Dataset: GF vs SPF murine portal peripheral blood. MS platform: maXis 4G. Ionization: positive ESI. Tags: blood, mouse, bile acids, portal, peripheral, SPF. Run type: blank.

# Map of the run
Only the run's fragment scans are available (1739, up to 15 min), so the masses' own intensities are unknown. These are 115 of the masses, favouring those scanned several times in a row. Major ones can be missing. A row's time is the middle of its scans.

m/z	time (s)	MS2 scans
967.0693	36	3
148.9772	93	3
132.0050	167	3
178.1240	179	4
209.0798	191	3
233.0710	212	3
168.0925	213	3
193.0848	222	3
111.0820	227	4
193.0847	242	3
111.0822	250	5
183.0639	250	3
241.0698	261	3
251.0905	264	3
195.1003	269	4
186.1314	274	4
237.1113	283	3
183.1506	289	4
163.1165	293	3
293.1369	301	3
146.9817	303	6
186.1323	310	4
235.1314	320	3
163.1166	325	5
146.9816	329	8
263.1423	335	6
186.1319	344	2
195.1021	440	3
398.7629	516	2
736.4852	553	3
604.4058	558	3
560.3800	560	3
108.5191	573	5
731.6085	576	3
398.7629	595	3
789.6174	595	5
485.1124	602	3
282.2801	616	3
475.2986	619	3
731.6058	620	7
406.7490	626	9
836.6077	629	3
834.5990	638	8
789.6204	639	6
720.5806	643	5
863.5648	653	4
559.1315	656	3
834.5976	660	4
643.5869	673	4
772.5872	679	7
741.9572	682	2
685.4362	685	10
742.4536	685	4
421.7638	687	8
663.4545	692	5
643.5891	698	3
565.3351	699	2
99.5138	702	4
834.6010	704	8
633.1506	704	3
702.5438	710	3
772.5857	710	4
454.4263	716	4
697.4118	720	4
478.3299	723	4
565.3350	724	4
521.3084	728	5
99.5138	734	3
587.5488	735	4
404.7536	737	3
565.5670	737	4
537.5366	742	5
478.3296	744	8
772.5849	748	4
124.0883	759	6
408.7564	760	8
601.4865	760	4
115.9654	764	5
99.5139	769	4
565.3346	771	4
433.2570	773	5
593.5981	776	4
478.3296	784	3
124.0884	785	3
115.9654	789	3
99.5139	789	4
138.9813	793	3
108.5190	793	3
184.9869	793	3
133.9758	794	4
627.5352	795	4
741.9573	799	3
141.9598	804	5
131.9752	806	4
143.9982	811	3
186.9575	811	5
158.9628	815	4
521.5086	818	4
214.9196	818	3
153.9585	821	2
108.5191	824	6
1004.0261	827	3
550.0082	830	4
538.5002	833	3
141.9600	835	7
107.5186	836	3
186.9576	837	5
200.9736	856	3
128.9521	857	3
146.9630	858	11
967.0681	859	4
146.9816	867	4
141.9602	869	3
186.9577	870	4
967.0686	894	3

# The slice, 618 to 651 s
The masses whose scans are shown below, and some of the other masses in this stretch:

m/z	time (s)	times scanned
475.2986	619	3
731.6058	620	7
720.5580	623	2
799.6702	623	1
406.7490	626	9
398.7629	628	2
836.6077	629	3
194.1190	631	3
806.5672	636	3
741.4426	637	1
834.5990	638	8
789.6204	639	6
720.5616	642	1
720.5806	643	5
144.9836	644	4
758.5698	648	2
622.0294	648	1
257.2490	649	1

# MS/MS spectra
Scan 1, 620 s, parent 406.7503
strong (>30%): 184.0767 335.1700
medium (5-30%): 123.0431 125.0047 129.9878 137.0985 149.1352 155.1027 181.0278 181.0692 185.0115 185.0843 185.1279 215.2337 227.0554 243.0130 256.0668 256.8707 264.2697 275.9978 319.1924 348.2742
No formula scored well. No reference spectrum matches.

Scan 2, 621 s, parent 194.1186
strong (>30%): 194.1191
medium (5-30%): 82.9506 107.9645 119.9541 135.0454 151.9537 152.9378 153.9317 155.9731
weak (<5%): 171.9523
Best ion formula, uncertain: C11H16NO2+. This scan alone may not settle the call.

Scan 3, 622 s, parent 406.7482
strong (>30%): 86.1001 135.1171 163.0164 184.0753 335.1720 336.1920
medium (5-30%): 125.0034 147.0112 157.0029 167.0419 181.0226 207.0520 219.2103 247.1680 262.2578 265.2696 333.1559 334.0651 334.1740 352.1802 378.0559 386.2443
No formula scored well. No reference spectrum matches.

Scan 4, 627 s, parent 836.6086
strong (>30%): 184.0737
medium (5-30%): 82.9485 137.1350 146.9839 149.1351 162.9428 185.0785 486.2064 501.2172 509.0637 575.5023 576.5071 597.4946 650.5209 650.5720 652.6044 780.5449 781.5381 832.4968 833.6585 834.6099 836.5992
A weak lead: PC 40:6, C48H84NO8P, [M+H]+. What was isolated is the M+2 isotope of that ion.

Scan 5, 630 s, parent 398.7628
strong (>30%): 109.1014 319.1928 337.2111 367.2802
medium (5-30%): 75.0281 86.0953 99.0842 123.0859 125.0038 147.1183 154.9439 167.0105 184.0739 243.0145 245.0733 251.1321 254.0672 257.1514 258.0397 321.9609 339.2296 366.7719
No formula scored well. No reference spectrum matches.

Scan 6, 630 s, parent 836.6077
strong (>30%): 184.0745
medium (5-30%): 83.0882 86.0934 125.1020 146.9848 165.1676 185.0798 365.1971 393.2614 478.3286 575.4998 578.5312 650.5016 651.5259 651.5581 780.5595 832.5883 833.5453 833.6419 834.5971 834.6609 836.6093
Likely the lipid PC 40:6 (C48H84NO8P, [M+H]+). What was isolated is the M+2 isotope of that ion.

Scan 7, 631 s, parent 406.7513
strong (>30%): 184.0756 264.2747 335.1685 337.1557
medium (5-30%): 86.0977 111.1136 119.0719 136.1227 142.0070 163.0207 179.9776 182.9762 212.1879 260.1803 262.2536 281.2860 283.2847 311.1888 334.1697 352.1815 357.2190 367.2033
No formula scored well. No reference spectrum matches.

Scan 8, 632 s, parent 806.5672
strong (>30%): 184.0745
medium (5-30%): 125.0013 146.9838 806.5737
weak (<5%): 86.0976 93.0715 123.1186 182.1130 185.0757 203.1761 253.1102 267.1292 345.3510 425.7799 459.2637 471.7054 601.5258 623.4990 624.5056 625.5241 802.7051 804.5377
Likely formula C46H80NO8P ([M+H]+, ion C46H81NO8P+).
Peak formulas, by exact mass: 86.0976: C5H12N+; 125.0013: C2H6O4P+; 184.0745: C5H15NO4P+; 806.5737: C46H81NO8P+ (precursor)

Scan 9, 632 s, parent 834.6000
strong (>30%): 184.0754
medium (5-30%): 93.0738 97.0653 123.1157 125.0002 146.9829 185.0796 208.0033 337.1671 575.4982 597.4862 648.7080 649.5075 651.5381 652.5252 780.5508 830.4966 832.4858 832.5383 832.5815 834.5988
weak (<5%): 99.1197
Likely the lipid PC 40:6 (C48H84NO8P, [M+H]+).
Peak formulas, by exact mass: 97.0653: C6H9O+; 125.0002: C2H6O4P+; 184.0754: C5H15NO4P+; 834.5988: C48H85NO8P+ (precursor)

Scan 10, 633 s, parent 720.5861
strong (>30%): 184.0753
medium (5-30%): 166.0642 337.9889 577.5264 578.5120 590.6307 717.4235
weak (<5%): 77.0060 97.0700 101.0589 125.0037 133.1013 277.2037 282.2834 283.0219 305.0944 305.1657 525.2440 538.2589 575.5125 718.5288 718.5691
Lipid: PC O-32:0 (C40H82NO7P, [M+H]+).
Peak formulas, by exact mass: 133.1013: C10H13+; 166.0642: C5H13NO3P+; 184.0753: C5H15NO4P+

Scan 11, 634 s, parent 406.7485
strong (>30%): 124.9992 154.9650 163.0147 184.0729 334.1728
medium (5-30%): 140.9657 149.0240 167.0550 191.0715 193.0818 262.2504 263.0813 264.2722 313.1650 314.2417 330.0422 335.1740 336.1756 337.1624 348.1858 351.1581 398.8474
No formula scored well. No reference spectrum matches.

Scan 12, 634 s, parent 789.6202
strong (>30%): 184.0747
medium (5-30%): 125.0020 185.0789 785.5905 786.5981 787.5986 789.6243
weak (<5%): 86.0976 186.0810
A weak lead: PC 36:1, C44H86NO8P, [M+H]+. What was isolated is the M+1 isotope of that ion.

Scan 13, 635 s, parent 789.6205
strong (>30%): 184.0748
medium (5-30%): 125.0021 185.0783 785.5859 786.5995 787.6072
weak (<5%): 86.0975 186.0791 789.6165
A weak lead: PC 36:1, C44H86NO8P, [M+H]+. What was isolated is the M+1 isotope of that ion.

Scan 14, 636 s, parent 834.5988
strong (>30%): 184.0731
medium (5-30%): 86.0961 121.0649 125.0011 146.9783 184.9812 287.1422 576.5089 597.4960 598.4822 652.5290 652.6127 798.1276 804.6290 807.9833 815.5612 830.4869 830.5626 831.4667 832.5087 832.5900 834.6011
Likely the lipid PC 40:6 (C48H84NO8P, [M+H]+).
Peak formulas, by exact mass: 86.0961: C5H12N+; 121.0649: C8H9O+; 125.0011: C2H6O4P+; 287.1422: C14H24O4P+; 598.4822: C31H69NO7P+; 834.6011: C48H85NO8P+ (precursor)

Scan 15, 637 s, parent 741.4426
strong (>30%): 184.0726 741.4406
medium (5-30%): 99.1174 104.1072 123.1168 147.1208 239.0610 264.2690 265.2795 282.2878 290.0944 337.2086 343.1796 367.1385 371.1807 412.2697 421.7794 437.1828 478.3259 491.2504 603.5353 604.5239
No formula scored well. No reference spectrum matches.

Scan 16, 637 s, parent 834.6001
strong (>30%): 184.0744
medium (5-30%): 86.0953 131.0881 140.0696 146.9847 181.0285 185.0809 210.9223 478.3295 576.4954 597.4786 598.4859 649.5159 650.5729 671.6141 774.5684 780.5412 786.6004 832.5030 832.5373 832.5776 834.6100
Likely the lipid PC 40:6 (C48H84NO8P, [M+H]+).
Peak formulas, by exact mass: 146.9847: C4H4O4P+; 184.0744: C5H15NO4P+; 185.0809: C9H13O4+; 478.3295: C24H49NO6P+; 834.6100: C48H85NO8P+ (precursor)

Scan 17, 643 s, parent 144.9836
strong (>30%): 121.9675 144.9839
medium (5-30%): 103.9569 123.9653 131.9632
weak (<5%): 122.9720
Best ion formula, uncertain: C5H2N2NaS+. The call may need more than this one scan. Some main peaks are unassigned, so the spectrum may be mixed.

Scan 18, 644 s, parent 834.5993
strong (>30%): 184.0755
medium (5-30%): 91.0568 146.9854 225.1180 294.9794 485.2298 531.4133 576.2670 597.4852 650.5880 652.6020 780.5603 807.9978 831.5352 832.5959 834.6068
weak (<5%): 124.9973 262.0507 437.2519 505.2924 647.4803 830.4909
Likely the lipid PC 40:6 (C48H84NO8P, [M+H]+).
Peak formulas, by exact mass: 146.9854: C4H4O4P+; 184.0755: C5H15NO4P+; 437.2519: C31H33O2+; 780.5603: C44H79NO8P+ (loss of C4H6); 834.6068: C48H85NO8P+ (precursor)

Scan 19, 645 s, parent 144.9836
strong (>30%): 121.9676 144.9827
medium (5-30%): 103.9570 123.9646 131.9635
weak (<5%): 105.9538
Best ion formula, uncertain: C5H2N2NaS+. The call may need more than this one scan. Some main peaks are unassigned, so the spectrum may be mixed.

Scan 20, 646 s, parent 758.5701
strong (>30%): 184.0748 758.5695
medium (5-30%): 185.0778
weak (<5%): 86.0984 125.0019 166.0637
PC 34:2, C42H80NO8P, [M+H]+; phosphatidylcholine by its class-specific fragments.
Peak formulas, by exact mass: 184.0748: C5H15NO4P+; 758.5695: C42H81NO8P+ (precursor)

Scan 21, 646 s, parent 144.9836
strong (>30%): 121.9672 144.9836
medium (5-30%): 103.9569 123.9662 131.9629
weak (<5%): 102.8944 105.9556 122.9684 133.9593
Best ion formula, uncertain: C5H2N2NaS+. The call may need more than this one scan. Some main peaks are unassigned, so the spectrum may be mixed.

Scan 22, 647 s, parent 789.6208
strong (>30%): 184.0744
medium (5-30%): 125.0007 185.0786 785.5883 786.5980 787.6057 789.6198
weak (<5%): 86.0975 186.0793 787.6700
Likely the lipid PC 36:1 (C44H86NO8P, [M+H]+). What was isolated is the M+1 isotope of that ion.

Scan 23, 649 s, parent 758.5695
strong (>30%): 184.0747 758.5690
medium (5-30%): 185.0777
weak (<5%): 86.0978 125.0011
A weak lead: PC 34:2, C42H80NO8P, [M+H]+.
Peak formulas, by exact mass: 125.0011: C2H6O4P+; 184.0747: C5H15NO4P+; 758.5690: C42H81NO8P+ (precursor)

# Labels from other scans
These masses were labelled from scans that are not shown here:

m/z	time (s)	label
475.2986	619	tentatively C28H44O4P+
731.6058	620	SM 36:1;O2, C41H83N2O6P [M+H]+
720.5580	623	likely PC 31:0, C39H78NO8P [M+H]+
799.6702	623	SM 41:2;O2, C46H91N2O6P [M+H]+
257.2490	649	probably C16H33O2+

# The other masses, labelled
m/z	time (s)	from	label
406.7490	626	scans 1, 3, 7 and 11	not assigned
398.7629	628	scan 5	not assigned
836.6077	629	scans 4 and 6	perhaps an isotope peak of C48H85NO8P+
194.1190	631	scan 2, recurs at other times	tentatively C11H16NO2+ (perhaps background, or a peak's tail)
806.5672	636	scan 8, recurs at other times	probably C46H80NO8P [M+H]+ (perhaps background, or a peak's tail)
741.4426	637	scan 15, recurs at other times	not assigned (perhaps background, or a peak's tail)
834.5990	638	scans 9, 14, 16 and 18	likely PC 40:6, C48H84NO8P [M+H]+
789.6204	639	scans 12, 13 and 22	perhaps an isotope peak of C44H87NO8P+
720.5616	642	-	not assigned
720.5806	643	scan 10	PC O-32:0, C40H82NO7P [M+H]+
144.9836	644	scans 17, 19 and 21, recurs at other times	tentatively C5H2N2NaS+ (the spectrum may be mixed) (perhaps background, or a peak's tail)
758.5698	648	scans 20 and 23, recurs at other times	PC 34:2, C42H80NO8P [M+H]+ (perhaps background, or a peak's tail)
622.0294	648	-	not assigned